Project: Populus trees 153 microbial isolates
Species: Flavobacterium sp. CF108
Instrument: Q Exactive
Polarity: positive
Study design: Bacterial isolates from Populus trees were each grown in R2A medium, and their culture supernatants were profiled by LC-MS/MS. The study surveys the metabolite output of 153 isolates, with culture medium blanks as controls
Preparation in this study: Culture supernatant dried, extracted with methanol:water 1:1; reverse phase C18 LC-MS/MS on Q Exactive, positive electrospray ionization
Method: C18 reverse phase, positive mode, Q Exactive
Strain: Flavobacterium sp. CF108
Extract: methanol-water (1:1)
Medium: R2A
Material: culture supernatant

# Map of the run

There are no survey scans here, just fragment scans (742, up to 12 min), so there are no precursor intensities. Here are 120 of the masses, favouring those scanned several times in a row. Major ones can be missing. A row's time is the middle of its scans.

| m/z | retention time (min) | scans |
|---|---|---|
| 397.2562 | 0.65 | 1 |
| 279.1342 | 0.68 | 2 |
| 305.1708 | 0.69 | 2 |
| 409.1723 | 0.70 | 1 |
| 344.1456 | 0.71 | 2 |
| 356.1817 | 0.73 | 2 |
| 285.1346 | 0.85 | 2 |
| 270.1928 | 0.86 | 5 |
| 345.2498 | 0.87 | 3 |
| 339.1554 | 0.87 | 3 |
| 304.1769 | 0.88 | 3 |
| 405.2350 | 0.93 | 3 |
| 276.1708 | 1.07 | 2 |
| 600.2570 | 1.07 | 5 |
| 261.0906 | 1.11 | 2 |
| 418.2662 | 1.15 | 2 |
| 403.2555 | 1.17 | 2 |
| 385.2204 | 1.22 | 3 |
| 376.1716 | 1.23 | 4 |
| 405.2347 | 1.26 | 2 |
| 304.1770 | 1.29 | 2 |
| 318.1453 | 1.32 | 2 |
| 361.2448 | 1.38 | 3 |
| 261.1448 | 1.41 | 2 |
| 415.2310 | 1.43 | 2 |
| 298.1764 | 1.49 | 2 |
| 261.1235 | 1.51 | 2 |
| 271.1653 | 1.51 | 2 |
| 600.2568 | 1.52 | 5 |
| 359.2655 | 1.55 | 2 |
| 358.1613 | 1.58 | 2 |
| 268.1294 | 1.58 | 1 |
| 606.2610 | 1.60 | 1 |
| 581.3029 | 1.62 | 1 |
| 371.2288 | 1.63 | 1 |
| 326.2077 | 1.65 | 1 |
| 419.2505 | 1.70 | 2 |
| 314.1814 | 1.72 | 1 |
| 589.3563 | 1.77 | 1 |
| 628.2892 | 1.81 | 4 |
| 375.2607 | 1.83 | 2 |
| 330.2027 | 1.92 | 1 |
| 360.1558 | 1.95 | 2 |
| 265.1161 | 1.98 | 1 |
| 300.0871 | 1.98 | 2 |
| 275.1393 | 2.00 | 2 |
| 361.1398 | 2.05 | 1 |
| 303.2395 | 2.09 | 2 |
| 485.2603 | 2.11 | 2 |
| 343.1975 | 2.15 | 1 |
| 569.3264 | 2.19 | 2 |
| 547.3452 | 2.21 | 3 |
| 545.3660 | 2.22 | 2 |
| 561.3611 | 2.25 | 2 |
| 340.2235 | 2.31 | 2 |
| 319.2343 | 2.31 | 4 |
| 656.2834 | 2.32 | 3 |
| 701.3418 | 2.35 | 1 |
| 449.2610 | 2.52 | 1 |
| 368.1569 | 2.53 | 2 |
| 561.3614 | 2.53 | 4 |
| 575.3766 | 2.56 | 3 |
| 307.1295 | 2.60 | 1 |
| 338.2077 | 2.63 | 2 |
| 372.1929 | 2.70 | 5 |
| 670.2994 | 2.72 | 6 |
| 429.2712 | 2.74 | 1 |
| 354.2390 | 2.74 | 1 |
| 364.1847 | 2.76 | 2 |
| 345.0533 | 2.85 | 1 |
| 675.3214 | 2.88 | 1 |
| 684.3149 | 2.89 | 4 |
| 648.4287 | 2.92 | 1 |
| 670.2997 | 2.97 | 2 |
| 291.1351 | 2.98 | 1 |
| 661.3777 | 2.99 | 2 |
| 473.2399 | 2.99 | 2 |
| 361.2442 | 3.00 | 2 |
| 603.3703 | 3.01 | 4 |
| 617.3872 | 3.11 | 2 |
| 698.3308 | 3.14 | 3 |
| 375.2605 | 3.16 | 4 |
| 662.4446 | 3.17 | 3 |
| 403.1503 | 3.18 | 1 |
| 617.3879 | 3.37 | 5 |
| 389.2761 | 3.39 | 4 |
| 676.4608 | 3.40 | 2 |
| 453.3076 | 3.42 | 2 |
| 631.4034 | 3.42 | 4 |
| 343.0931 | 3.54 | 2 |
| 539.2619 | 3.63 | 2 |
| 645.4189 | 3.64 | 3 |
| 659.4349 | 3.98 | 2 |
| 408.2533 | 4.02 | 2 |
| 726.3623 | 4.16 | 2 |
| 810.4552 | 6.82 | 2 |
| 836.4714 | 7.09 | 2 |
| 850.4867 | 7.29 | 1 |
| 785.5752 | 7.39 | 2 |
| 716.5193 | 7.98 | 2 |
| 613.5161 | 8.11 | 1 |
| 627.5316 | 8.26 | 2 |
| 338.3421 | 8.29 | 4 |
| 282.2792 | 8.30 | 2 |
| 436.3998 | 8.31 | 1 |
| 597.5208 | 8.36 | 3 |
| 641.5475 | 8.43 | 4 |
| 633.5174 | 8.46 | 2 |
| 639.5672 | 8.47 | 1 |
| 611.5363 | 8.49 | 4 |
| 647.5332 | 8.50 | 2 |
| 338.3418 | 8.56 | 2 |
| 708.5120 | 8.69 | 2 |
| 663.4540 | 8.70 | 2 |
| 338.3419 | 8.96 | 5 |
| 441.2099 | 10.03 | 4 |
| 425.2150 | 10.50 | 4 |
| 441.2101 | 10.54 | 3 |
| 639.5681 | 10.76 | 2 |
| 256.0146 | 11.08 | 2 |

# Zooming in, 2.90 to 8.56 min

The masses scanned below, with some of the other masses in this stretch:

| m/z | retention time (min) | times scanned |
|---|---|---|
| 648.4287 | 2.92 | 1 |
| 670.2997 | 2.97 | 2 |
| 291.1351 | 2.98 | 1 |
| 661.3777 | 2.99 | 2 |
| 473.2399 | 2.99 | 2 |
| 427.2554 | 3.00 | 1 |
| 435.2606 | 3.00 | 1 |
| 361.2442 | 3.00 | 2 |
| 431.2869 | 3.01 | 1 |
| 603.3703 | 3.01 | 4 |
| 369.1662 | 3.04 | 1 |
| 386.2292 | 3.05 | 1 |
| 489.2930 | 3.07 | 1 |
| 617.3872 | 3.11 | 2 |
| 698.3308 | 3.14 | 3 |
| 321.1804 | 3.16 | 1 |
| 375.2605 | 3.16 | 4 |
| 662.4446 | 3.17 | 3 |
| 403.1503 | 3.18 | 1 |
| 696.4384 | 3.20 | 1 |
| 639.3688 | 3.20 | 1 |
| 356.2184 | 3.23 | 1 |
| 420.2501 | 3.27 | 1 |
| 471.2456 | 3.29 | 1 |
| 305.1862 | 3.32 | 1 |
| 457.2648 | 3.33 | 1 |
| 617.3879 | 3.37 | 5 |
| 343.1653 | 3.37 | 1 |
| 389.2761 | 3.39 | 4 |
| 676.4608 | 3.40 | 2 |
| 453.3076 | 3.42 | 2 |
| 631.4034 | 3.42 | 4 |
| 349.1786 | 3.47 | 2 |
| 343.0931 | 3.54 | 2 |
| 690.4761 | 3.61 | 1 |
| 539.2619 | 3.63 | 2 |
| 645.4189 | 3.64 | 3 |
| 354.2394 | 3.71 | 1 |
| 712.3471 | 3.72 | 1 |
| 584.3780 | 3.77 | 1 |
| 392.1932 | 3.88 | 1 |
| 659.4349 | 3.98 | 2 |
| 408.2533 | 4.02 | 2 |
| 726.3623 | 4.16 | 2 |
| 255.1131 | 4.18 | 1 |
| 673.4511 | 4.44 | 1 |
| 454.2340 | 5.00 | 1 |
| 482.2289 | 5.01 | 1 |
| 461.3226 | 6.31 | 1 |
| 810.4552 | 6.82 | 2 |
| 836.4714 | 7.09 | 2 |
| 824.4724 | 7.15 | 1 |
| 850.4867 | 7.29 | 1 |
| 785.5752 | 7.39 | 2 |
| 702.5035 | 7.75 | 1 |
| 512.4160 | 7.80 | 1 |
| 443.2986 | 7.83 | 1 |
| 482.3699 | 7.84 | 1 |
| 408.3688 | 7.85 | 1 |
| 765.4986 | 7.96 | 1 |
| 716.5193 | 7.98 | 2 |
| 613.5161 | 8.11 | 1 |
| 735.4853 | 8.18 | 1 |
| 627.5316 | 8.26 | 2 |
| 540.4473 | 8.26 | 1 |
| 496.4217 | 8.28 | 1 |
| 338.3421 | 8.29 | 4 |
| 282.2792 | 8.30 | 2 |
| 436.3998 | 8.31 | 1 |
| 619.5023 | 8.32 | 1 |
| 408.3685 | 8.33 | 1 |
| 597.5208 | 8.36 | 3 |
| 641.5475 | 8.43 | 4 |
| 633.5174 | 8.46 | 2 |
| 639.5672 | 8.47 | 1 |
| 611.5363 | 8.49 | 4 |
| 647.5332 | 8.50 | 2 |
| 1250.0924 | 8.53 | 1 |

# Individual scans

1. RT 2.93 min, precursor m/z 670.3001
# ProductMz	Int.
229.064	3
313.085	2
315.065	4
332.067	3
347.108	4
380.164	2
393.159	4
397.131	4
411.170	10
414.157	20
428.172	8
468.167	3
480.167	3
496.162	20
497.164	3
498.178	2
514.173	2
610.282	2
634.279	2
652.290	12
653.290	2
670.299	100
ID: C32H41FN7O8+ fits the precursor's mass; [M+H]+ of C32H40FN7O8. Structure not assigned.
Peak assignments: m/z 670.299 C32H41FN7O8+ (precursor); m/z 652.290 C32H39FN7O7+ loss of H2O; m/z 634.279 C32H37FN7O6+ loss of 2 H2O; m/z 514.173 C24H25FN5O7+; m/z 498.178 C24H25FN5O6+; m/z 496.162 C24H23FN5O6+; m/z 480.167 C24H23FN5O5+; m/z 411.170 C26H23N2O3+; m/z 313.085 C14H10FN6O2+; m/z 229.064 C10H6FN6+

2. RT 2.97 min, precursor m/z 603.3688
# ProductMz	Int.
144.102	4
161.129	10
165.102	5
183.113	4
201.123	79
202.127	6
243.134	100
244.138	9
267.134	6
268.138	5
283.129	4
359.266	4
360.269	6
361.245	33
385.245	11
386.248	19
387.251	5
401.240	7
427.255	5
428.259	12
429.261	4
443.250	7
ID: [M+H]+ of C27H50N6O9; probably CC(=O)NCCCCCN(O)C(=O)CCC(=O)NCCCCCN(O)C(=O)CCC(=O)NCCCCCN(O)C(C)=O or a near isomer. Likely class: Fatty Acyls.
Peak assignments: m/z 443.250 C20H35N4O7+; m/z 427.255 C20H35N4O6+; m/z 401.240 C18H33N4O6+; m/z 385.245 C18H33N4O5+; m/z 361.245 C16H33N4O5+; m/z 359.266 C17H35N4O4+; m/z 283.129 C13H19N2O5+; m/z 267.134 C13H19N2O4+; m/z 243.134 C11H19N2O4+; m/z 201.123 C9H17N2O3+; m/z 183.113 C9H15N2O2+; m/z 165.102 C9H13N2O+; m/z 161.129 C7H17N2O2+
Candidates for C27H50N6O9 [M+H]+, with the chance of each: CC(=O)NCCCCCN(O)C(=O)CCC(=O)NCCCCCN(O)C(=O)CCC(=O)NCCCCCN(O)C(C)=O, p=0.18; other, p=0.82

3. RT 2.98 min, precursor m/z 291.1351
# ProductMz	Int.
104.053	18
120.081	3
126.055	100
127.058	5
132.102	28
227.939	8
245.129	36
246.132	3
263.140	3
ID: Likely formula C15H18N2O4 ([M+H]+, ion C15H19N2O4+).
Peak assignments: m/z 245.129 C14H17N2O2+ loss of CH2O2; m/z 132.102 C6H14NO2+; m/z 126.055 C6H8NO2+

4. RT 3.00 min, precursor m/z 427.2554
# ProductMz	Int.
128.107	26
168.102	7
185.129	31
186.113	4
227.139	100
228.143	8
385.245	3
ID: Tentative composition C20H35N4O6+.
Peak assignments: m/z 227.139 C11H19N2O3+; m/z 185.129 C9H17N2O2+; m/z 168.102 C9H14NO2+; m/z 128.107 C7H14NO+

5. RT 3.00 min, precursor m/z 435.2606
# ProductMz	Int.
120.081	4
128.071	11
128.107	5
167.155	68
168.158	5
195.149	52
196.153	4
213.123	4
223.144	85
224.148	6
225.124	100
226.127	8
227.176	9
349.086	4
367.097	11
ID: Likely formula C22H34N4O5 ([M+H]+, ion C22H35N4O5+).
Peak assignments: m/z 227.176 C12H23N2O2+; m/z 225.124 C11H17N2O3+; m/z 223.144 C12H19N2O2+; m/z 213.123 C10H17N2O3+; m/z 195.149 C11H19N2O+; m/z 167.155 C10H19N2+; m/z 128.107 C7H14NO+; m/z 128.071 C6H10NO2+; m/z 120.081 C8H10N+

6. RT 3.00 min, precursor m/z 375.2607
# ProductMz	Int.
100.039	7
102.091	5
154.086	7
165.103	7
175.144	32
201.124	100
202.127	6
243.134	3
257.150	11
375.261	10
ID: Likely formula C17H34N4O5 ([M+H]+, ion C17H35N4O5+).
Peak assignments: m/z 375.261 C17H35N4O5+ (precursor); m/z 257.150 C12H21N2O4+; m/z 201.124 C9H17N2O3+; m/z 175.144 C8H19N2O2+; m/z 165.103 C9H13N2O+; m/z 154.086 C8H12NO2+; m/z 102.091 C5H12NO+; m/z 100.039 C4H6NO2+
Candidates for C17H34N4O5 [M+H]+, with the chance of each: CCC(=O)N(O)CCCCCNC(=O)CCC(=O)N(O)CCCCCN (in silico), p=0.19; other, p=0.81

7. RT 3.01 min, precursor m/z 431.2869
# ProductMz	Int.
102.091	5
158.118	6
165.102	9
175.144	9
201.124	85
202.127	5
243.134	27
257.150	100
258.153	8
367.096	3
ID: Tentative composition C20H39N4O6+.
Peak assignments: m/z 257.150 C12H21N2O4+; m/z 243.134 C11H19N2O4+; m/z 201.124 C9H17N2O3+; m/z 175.144 C8H19N2O2+; m/z 165.102 C9H13N2O+; m/z 158.118 C8H16NO2+; m/z 102.091 C5H12NO+

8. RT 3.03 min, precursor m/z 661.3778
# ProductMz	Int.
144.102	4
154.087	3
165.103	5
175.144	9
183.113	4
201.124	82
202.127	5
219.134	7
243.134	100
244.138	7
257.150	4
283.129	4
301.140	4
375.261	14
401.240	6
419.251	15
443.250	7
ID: [M+H]+ of C29H52N6O11; best candidate, uncertain: N-Succinyldesferrioxamine B, CC(=O)N(O)CCCCCNC(=O)CCC(=O)N(O)CCCCCNC(=O)CCC(=O)N(O)CCCCCNC(=O)CCC(=O)O. Likely class: Fatty Acyls.
Peak assignments: m/z 419.251 C18H35N4O7+; m/z 401.240 C18H33N4O6+; m/z 375.261 C17H35N4O5+; m/z 283.129 C13H19N2O5+; m/z 243.134 C11H19N2O4+; m/z 219.134 C9H19N2O4+; m/z 201.124 C9H17N2O3+; m/z 175.144 C8H19N2O2+; m/z 165.103 C9H13N2O+; m/z 144.102 C7H14NO2+
Candidates for C29H52N6O11 [M+H]+, with the chance of each: N-Succinyldesferrioxamine B, CC(=O)N(O)CCCCCNC(=O)CCC(=O)N(O)CCCCCNC(=O)CCC(=O)N(O)CCCCCNC(=O)CCC(=O)O, p=0.52; other, p=0.48

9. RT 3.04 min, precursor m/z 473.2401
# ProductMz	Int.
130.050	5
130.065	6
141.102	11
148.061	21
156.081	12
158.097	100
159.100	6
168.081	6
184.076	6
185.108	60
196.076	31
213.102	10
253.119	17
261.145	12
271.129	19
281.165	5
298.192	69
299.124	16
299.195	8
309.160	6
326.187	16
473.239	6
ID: Likely formula C24H32N4O6 ([M+H]+, ion C24H33N4O6+).
Peak assignments: m/z 473.239 C24H33N4O6+ (precursor); m/z 326.187 C19H24N3O2+; m/z 309.160 C19H21N2O2+; m/z 299.124 C13H19N2O6+; m/z 298.192 C18H24N3O+; m/z 281.165 C18H21N2O+; m/z 271.129 C12H19N2O5+; m/z 261.145 C11H21N2O5+; m/z 253.119 C12H17N2O4+; m/z 213.102 C13H13N2O+; m/z 196.076 C13H10NO+; m/z 185.108 C12H13N2+; m/z 184.076 C12H10NO+; m/z 168.081 C12H10N+; m/z 158.097 C11H12N+; m/z 156.081 C11H10N+; m/z 148.061 C5H10NO4+; m/z 141.102 C7H13N2O+; m/z 130.065 C9H8N+; m/z 130.050 C5H8NO3+

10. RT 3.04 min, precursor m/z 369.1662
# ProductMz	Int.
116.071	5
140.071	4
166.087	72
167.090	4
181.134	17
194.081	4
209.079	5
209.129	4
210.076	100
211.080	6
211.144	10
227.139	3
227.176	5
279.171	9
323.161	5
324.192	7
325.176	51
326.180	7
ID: Likely formula C17H24N2O7 ([M+H]+, ion C17H25N2O7+). Likely class: Carboxylic acids and derivatives.
Peak assignments: m/z 325.176 C16H25N2O5+ loss of CO2; m/z 323.161 C16H23N2O5+ loss of CH2O2; m/z 279.171 C15H23N2O3+ loss of C2H2O4; m/z 211.144 C11H19N2O2+; m/z 210.076 C10H12NO4+; m/z 209.129 C11H17N2O2+; m/z 181.134 C10H17N2O+; m/z 166.087 C9H12NO2+; m/z 116.071 C5H10NO2+

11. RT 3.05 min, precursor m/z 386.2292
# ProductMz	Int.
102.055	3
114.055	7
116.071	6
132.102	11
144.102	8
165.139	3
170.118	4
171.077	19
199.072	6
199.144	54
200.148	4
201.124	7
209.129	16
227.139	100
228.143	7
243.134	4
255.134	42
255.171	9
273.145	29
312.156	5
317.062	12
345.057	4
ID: Likely formula C18H31N3O6 ([M+H]+, ion C18H32N3O6+).
Peak assignments: m/z 312.156 C14H22N3O5+ loss of C4H10O; m/z 273.145 C12H21N2O5+; m/z 255.171 C13H23N2O3+; m/z 255.134 C12H19N2O4+; m/z 243.134 C11H19N2O4+; m/z 227.139 C11H19N2O3+; m/z 209.129 C11H17N2O2+; m/z 201.124 C9H17N2O3+; m/z 199.144 C10H19N2O2+; m/z 199.072 C8H11N2O4+; m/z 171.077 C7H11N2O3+; m/z 144.102 C7H14NO2+; m/z 132.102 C6H14NO2+; m/z 116.071 C5H10NO2+; m/z 114.055 C5H8NO2+

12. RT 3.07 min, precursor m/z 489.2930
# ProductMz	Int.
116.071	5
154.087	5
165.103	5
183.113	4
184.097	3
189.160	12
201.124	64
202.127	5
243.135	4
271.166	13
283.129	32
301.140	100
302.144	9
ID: Likely formula C22H40N4O8 ([M+H]+, ion C22H41N4O8+). Likely class: Fatty Acyls.
Peak assignments: m/z 301.140 C13H21N2O6+; m/z 283.129 C13H19N2O5+; m/z 271.166 C13H23N2O4+; m/z 243.135 C11H19N2O4+; m/z 201.124 C9H17N2O3+; m/z 189.160 C9H21N2O2+; m/z 165.103 C9H13N2O+; m/z 154.087 C8H12NO2+; m/z 116.071 C5H10NO2+

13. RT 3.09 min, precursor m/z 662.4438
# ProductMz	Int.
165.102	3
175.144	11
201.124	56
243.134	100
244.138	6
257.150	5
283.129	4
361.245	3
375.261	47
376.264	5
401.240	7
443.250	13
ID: Likely formula C30H56N6O9 ([M+NH4]+, ion C30H60N7O9+).
Peak assignments: m/z 443.250 C20H35N4O7+; m/z 401.240 C18H33N4O6+; m/z 375.261 C17H35N4O5+; m/z 257.150 C12H21N2O4+; m/z 243.134 C11H19N2O4+; m/z 201.124 C9H17N2O3+; m/z 175.144 C8H19N2O2+
Candidates for C30H56N6O9 [M+NH4]+, with the chance of each: CC(=O)N(O)CCCCCNC(=O)CCC(=O)N(O)CCCCCNC(=O)CCC(=O)N(O)CCCCCNC(=O)CC(C)C, p=0.13; CCCC(=O)N(O)CCCCCNC(=O)CCC(=O)N(O)CCCCCNC(=O)CCC(=O)N(O)CCCCCNC(=O)CC (in silico), p=0.06; CCCCC(=O)NCCCCCN(O)C(=O)CCC(=O)NCCCCCN(O)C(=O)CCC(=O)NCCCCCN(O)C(C)=O, p=0.03; other, p=0.78

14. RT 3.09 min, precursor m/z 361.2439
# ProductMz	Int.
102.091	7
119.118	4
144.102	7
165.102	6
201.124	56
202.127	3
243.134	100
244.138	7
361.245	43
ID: [M+H]+ of C16H32N4O5; a weak lead is CC(=O)N(O)CCCCCNC(=O)CCC(=O)N(O)CCCCCN or something close to it. Likely class: Fatty Acyls.
Peak assignments: m/z 361.245 C16H33N4O5+ (precursor); m/z 243.134 C11H19N2O4+; m/z 201.124 C9H17N2O3+; m/z 165.102 C9H13N2O+; m/z 144.102 C7H14NO2+; m/z 119.118 C5H15N2O+; m/z 102.091 C5H12NO+
Candidates for C16H32N4O5 [M+H]+, with the chance of each: CC(=O)N(O)CCCCCNC(=O)CCC(=O)N(O)CCCCCN, p=0.44; other, p=0.56

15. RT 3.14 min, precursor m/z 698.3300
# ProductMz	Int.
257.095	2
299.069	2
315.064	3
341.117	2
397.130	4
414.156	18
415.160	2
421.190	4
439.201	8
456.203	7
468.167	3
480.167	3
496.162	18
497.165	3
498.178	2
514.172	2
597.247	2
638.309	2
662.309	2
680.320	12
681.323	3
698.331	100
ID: Neutral losses: H2O to 680.320, 2 H2O to 662.309, C2H4O2 to 638.309.

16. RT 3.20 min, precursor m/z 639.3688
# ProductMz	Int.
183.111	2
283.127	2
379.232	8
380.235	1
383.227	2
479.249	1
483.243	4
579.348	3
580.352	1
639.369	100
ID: Likely formula C28H52N6O9 ([M+Na]+, ion C28H52N6NaO9+).
Peak assignments: m/z 639.369 C28H52N6NaO9+ (precursor); m/z 579.348 C26H48N6NaO7+ loss of C2H4O2; m/z 483.243 C20H36N4NaO8+; m/z 479.249 C21H36N4NaO7+; m/z 283.127 C11H20N2NaO5+; m/z 183.111 C7H16N2NaO2+
Candidates for C28H52N6O9 [M+Na]+, with the chance of each: CCC(=O)NCCCCCN(O)C(=O)CCC(=O)NCCCCCN(O)C(=O)CCC(=O)NCCCCCN(O)C(C)=O, p=0.18; CC(=O)NCCCCCCN(O)C(=O)CCC(=O)NCCCCCN(O)C(=O)CCC(=O)NCCCCCN(O)C(C)=O (in silico), p=0.03; other, p=0.79

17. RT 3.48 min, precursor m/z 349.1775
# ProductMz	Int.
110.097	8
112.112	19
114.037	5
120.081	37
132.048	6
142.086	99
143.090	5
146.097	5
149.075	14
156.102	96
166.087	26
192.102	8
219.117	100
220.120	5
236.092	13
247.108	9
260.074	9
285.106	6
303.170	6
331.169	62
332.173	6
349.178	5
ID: Likely formula C18H24N2O5 ([M+H]+, ion C18H25N2O5+). Likely class: Carboxylic acids and derivatives.
Peak assignments: m/z 349.178 C18H25N2O5+ (precursor); m/z 303.170 C17H23N2O3+ loss of CH2O2; m/z 247.108 C13H15N2O3+; m/z 236.092 C12H14NO4+; m/z 219.117 C17H15+; m/z 192.102 C11H14NO2+; m/z 166.087 C9H12NO2+; m/z 156.102 C8H14NO2+; m/z 146.097 C10H12N+; m/z 142.086 C7H12NO2+; m/z 120.081 C8H10N+; m/z 112.112 C7H14N+; m/z 110.097 C7H12N+

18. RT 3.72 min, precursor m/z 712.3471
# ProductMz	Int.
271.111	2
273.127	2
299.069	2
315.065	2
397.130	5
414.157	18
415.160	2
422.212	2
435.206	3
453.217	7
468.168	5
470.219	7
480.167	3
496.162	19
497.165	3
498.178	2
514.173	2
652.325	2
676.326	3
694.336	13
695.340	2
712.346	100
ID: Ion C35H47FN7O8+; neutral C35H46FN7O8, RDBE 16; structure open.
Peak assignments: m/z 712.346 C35H47FN7O8+ (precursor); m/z 694.336 C35H45FN7O7+ loss of H2O; m/z 676.326 C35H43FN7O6+ loss of 2 H2O; m/z 652.325 C33H43FN7O6+ loss of C2H4O2; m/z 514.173 C24H25FN5O7+; m/z 498.178 C24H25FN5O6+; m/z 496.162 C24H23FN5O6+; m/z 468.168 C23H23FN5O5+; m/z 299.069 C13H8FN6O2+; m/z 271.111 C13H12FN6+

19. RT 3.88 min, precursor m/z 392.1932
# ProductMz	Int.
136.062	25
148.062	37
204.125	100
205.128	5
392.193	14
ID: Likely formula C18H25N5O5 ([M+H]+, ion C18H26N5O5+). Likely class: Purine nucleosides.
Peak assignments: m/z 392.193 C18H26N5O5+ (precursor); m/z 204.125 C10H14N5+; m/z 148.062 C6H6N5+; m/z 136.062 C5H6N5+

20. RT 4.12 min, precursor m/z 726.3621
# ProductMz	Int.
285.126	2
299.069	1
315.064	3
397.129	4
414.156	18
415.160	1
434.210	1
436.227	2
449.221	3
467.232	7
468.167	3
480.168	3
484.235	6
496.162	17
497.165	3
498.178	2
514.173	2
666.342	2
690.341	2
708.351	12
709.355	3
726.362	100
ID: Best formula C36H48FN7O8 as [M+H]+; not identified further.
Peak assignments: m/z 726.362 C36H49FN7O8+ (precursor); m/z 708.351 C36H47FN7O7+ loss of H2O; m/z 690.341 C36H45FN7O6+ loss of 2 H2O; m/z 666.342 C34H45FN7O6+ loss of C2H4O2; m/z 514.173 C24H25FN5O7+; m/z 498.178 C24H25FN5O6+; m/z 496.162 C24H23FN5O6+; m/z 480.168 C24H23FN5O5+; m/z 467.232 C30H31N2O3+; m/z 449.221 C22H30FN4O5+; m/z 315.064 C13H8FN6O3+; m/z 299.069 C13H8FN6O2+; m/z 285.126 C14H14FN6+

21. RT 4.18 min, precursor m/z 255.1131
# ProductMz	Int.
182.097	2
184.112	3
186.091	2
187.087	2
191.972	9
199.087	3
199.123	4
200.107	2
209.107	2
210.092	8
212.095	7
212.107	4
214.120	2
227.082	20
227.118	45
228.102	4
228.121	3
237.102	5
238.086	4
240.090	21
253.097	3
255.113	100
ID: Likely formula C15H14N2O2 ([M+H]+, ion C15H15N2O2+).
Peak assignments: m/z 255.113 C15H15N2O2+ (precursor); m/z 240.090 C14H12N2O2+•; m/z 238.086 C15H12NO2+ loss of NH3; m/z 237.102 C15H13N2O+ loss of H2O; m/z 228.102 C14H14NO2+ loss of HCN; m/z 227.118 C14H15N2O+ loss of CO; m/z 227.082 C13H11N2O2+ loss of C2H4; m/z 212.107 C14H14NO+ loss of HNCO; m/z 212.095 C13H12N2O+•; m/z 210.092 C14H12NO+ loss of CH3NO; m/z 209.107 C14H13N2+ loss of CH2O2; m/z 200.107 C13H14NO+ loss of C2HNO; m/z 199.123 C13H15N2+ loss of C2O2; m/z 199.087 C12H11N2O+ loss of C3H4O; m/z 187.087 C11H11N2O+ loss of C4H4O; m/z 186.091 C12H12NO+ loss of C3H3NO; m/z 184.112 C13H14N+ loss of C2HNO2; m/z 182.097 C13H12N+ loss of C2H3NO2

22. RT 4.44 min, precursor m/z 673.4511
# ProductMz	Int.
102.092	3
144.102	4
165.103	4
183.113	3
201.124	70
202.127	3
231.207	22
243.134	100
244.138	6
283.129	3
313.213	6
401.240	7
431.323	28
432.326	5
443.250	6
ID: No confident match or formula.

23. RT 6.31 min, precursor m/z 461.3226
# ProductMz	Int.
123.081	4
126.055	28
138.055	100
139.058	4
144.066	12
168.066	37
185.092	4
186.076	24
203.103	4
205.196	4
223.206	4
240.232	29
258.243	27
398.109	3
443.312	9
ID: Likely formula C23H44N2O7 ([M+H]+, ion C23H45N2O7+).
Peak assignments: m/z 443.312 C23H43N2O6+ loss of H2O; m/z 258.243 C15H32NO2+; m/z 240.232 C15H30NO+; m/z 223.206 C15H27O+; m/z 203.103 C8H15N2O4+; m/z 186.076 C8H12NO4+; m/z 168.066 C8H10NO3+; m/z 144.066 C6H10NO3+; m/z 138.055 C7H8NO2+; m/z 126.055 C6H8NO2+

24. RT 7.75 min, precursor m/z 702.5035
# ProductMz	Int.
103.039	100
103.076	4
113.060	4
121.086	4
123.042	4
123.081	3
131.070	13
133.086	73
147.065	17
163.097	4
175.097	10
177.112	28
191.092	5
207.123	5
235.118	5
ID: Likely formula C34H68O13 ([M+NH4]+, ion C34H72NO13+). Likely class: Carboxylic acids and derivatives.
Peak assignments: m/z 235.118 C10H19O6+; m/z 207.123 C9H19O5+; m/z 191.092 C8H15O5+; m/z 177.112 C8H17O4+; m/z 175.097 C8H15O4+; m/z 147.065 C6H11O4+; m/z 133.086 C6H13O3+; m/z 131.070 C6H11O3+; m/z 103.076 C5H11O2+; m/z 103.039 C4H7O3+
Candidates for C34H68O13 [M+NH4]+, with the chance of each: CCCCCCCCOCCOCCOCCOCCOCCOCCOCCOCCOCCOCCOCC(=O)OC(C)(C)C, p=0.19; CCCCCCCCCCCCOCCOCCOCCOCCOCCOCCOCCOCCOCCOCCOCC(=O)O, p=0.10; CCCCCCCCCCCCOC(=O)COCCOCCOCCOCCOCCOCCOCCOCCOCCOCCO (in silico), p=0.03; other, p=0.68

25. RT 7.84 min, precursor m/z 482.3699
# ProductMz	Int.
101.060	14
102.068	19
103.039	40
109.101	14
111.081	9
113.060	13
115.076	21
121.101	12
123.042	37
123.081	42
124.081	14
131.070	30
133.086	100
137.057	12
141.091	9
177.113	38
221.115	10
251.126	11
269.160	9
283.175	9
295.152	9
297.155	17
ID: Likely formula C24H48O8 ([M+NH4]+, ion C24H52NO8+).
Peak assignments: m/z 297.155 C12H25O8+; m/z 283.175 C12H27O7+; m/z 269.160 C11H25O7+; m/z 177.113 C8H17O4+; m/z 141.091 C8H13O2+; m/z 133.086 C6H13O3+; m/z 131.070 C6H11O3+; m/z 123.081 C8H11O+; m/z 121.101 C9H13+; m/z 115.076 C6H11O2+; m/z 113.060 C6H9O2+; m/z 111.081 C7H11O+; m/z 109.101 C8H13+; m/z 103.039 C4H7O3+; m/z 101.060 C5H9O2+

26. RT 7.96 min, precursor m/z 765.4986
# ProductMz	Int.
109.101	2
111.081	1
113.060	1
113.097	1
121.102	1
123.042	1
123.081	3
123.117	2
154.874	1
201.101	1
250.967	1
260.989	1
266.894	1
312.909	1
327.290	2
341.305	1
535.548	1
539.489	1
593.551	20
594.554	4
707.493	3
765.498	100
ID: Composition C37H74NaO14+; not identified further. This ion alone may not settle the call.

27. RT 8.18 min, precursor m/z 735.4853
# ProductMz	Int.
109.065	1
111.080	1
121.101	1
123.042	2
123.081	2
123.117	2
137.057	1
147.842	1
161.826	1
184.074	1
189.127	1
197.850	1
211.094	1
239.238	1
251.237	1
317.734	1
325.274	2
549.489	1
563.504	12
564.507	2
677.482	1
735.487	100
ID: Tentative composition C36H72NaO13+. This ion alone may not settle the call.

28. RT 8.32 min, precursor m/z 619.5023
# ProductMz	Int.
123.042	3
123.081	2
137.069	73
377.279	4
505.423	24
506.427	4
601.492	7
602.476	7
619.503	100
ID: Likely formula C35H68N2O5 ([M+Na]+, ion C35H68N2NaO5+).
Peak assignments: m/z 619.503 C35H68N2NaO5+ (precursor); m/z 602.476 C35H65NNaO5+ loss of NH3; m/z 601.492 C35H66N2NaO4+ loss of H2O; m/z 505.423 C30H58NaO4+; m/z 377.279 C20H38N2NaO3+; m/z 137.069 C5H10N2NaO+; m/z 123.042 C5H8NaO2+
Candidates for C35H68N2O5 [M+Na]+, with the chance of each: CCCCCCCCCCCCCCC(=O)OC(CCCCCCC)CCCCCCC(=O)NC(CCCN)C(=O)O, p=0.17; CCCCCCCCCCCCCCCC(=O)OC(CCCCCC)CCCCCCC(=O)NC(CCCN)C(=O)O, p=0.07; other, p=0.76

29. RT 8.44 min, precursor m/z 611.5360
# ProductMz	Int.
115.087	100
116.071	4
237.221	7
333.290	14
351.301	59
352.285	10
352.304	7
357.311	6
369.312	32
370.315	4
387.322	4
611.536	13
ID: Composition C36H71N2O5+; not identified further. Likely class: Carboxylic acids and derivatives.
Peak assignments: m/z 611.536 C36H71N2O5+ (precursor); m/z 387.322 C21H43N2O4+; m/z 369.312 C21H41N2O3+; m/z 357.311 C20H41N2O3+; m/z 352.285 C21H38NO3+; m/z 351.301 C21H39N2O2+; m/z 333.290 C21H37N2O+; m/z 237.221 C16H29O+; m/z 115.087 C5H11N2O+

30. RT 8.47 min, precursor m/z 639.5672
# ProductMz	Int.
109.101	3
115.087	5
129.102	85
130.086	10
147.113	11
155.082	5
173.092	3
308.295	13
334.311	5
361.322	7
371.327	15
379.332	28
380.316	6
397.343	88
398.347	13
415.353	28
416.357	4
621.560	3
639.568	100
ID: Likely formula C38H74N2O5 ([M+H]+, ion C38H75N2O5+).
Peak assignments: m/z 639.568 C38H75N2O5+ (precursor); m/z 415.353 C23H47N2O4+; m/z 397.343 C23H45N2O3+; m/z 380.316 C23H42NO3+; m/z 379.332 C23H43N2O2+; m/z 371.327 C21H43N2O3+; m/z 334.311 C22H40NO+; m/z 308.295 C20H38NO+; m/z 155.082 C7H11N2O2+; m/z 147.113 C6H15N2O2+; m/z 130.086 C6H12NO2+; m/z 129.102 C6H13N2O+; m/z 115.087 C5H11N2O+
Candidates for C38H74N2O5 [M+H]+, with the chance of each: CCCCCCCCCCCCCCC(=O)OC(CCCCCCCCC)CCCCCCCC(=O)NC(CCCN)C(=O)O, p=0.14; CC(C)CCCCCCCCCCCC(=O)OC(CCCCCCCCCCCC(C)C)CC(=O)NC(CCCCN)C(=O)O (in silico), p=0.14; other, p=0.72

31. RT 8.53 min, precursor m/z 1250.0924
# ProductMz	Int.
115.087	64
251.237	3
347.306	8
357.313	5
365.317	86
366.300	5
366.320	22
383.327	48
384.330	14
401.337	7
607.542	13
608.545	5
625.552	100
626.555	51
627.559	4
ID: Tentative composition C74H145N4O10+. This ion alone may not settle the call. Some main peaks are unassigned, so the spectrum may be mixed.

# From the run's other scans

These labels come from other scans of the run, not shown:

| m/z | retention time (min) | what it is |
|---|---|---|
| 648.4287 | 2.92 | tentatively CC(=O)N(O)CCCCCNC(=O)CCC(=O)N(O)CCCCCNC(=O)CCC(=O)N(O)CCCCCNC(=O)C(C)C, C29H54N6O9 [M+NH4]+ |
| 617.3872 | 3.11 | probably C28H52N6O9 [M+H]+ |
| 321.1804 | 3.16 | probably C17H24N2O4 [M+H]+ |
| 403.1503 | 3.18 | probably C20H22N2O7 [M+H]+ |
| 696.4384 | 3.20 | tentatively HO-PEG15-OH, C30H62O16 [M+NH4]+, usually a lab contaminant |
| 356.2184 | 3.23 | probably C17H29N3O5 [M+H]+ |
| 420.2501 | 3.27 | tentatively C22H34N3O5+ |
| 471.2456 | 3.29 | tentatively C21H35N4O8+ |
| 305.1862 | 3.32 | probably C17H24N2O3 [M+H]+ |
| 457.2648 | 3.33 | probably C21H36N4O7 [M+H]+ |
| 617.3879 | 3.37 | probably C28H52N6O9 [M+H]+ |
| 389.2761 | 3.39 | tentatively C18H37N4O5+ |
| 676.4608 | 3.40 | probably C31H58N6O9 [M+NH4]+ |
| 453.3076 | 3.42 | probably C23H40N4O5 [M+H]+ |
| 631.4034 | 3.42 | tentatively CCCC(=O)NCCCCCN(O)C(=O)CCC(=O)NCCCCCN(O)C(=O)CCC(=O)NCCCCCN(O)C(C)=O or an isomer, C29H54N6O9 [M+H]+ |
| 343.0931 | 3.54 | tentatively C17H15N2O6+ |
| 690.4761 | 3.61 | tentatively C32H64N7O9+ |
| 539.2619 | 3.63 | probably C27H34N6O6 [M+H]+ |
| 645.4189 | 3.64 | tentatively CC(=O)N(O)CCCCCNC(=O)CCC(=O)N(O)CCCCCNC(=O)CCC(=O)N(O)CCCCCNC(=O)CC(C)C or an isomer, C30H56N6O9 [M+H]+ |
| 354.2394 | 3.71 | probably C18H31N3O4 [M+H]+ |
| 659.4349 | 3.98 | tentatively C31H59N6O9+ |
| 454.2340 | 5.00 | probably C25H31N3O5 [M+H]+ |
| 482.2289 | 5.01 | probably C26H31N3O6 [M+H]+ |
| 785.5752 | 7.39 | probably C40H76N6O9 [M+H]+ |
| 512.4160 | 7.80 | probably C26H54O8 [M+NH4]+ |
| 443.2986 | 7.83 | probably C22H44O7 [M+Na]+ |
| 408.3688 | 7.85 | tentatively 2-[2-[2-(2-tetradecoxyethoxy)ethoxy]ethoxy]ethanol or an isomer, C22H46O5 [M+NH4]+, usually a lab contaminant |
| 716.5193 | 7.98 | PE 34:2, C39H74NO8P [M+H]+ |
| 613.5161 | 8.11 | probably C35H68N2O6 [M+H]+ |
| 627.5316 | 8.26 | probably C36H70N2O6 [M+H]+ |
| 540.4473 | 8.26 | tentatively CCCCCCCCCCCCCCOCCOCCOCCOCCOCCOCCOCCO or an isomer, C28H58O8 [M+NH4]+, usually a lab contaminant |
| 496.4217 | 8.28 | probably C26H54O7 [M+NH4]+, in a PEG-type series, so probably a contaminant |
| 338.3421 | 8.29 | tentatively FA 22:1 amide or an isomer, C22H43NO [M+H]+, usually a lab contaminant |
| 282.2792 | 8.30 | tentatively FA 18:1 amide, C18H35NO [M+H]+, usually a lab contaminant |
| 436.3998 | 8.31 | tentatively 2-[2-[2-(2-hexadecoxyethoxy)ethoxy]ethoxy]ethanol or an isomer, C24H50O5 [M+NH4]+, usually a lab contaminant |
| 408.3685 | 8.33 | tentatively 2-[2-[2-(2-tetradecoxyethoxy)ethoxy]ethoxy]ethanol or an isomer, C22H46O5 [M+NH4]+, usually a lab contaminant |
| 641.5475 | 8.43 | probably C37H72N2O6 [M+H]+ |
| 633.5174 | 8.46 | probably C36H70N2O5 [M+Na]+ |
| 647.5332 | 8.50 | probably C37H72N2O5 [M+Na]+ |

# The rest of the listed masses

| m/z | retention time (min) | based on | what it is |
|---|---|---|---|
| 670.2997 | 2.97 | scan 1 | probably C32H40FN7O8 [M+H]+ |
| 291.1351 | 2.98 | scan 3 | probably C15H18N2O4 [M+H]+ |
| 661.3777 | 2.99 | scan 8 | tentatively N-Succinyldesferrioxamine B, C29H52N6O11 [M+H]+ |
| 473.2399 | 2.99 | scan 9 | probably C24H32N4O6 [M+H]+ |
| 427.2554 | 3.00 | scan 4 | tentatively C20H35N4O6+ |
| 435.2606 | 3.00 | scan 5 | probably C22H34N4O5 [M+H]+ |
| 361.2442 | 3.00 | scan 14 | tentatively CC(=O)N(O)CCCCCNC(=O)CCC(=O)N(O)CCCCCN or an isomer, C16H32N4O5 [M+H]+ |
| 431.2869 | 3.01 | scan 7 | tentatively C20H39N4O6+ |
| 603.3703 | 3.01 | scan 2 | likely CC(=O)NCCCCCN(O)C(=O)CCC(=O)NCCCCCN(O)C(=O)CCC(=O)NCCCCCN(O)C(C)=O or an isomer, C27H50N6O9 [M+H]+ |
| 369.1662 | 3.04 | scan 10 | probably C17H24N2O7 [M+H]+ |
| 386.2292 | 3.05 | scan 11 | probably C18H31N3O6 [M+H]+ |
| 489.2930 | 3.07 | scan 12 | probably C22H40N4O8 [M+H]+ |
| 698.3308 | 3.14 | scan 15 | no label |
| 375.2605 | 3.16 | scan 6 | probably C17H34N4O5 [M+H]+ |
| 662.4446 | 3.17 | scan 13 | probably C30H56N6O9 [M+NH4]+ |
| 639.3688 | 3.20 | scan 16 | probably C28H52N6O9 [M+Na]+ |
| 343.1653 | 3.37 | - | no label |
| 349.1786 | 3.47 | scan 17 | probably C18H24N2O5 [M+H]+ |
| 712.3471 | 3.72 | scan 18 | C35H47FN7O8+ |
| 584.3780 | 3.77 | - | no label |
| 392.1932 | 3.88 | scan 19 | probably C18H25N5O5 [M+H]+ |
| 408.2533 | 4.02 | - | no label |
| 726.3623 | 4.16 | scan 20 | probably C36H48FN7O8 [M+H]+ |
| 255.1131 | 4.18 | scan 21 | probably C15H14N2O2 [M+H]+ |
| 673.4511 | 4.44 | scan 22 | no label |
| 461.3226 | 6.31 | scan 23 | probably C23H44N2O7 [M+H]+ |
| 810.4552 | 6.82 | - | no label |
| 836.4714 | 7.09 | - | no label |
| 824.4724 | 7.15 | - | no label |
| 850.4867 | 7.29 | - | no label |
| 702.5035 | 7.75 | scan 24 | probably C34H68O13 [M+NH4]+ |
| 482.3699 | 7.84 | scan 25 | probably C24H48O8 [M+NH4]+ |
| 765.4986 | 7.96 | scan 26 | probably C37H74NaO14+ |
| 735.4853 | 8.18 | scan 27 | tentatively C36H72NaO13+ |
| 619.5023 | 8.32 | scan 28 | probably C35H68N2O5 [M+Na]+ |
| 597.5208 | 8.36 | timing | probably [M+H]+ of the molecule that gives 619.5023 (C35H68N2O5) |
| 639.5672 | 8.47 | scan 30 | probably C38H74N2O5 [M+H]+ |
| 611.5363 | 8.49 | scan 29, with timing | probably [M+H]+ of the molecule that gives 633.5174 (C36H70N2O5) |
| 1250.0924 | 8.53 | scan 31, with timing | probably [2M+H]+ of the molecule that gives 647.5332 (C37H72N2O5) |

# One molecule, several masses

- At 8.32 min, 2 masses probably come from one molecule, C35H68N2O5: 619.5023 [M+Na]+ and 597.5208 [M+H]+.
- At 8.46 min, 2 masses probably come from one molecule, C36H70N2O5: 633.5174 [M+Na]+ and 611.5363 [M+H]+.
- At 8.50 min, 2 masses probably come from one molecule, C37H72N2O5: 647.5332 [M+Na]+ and 1250.0924 [2M+H]+.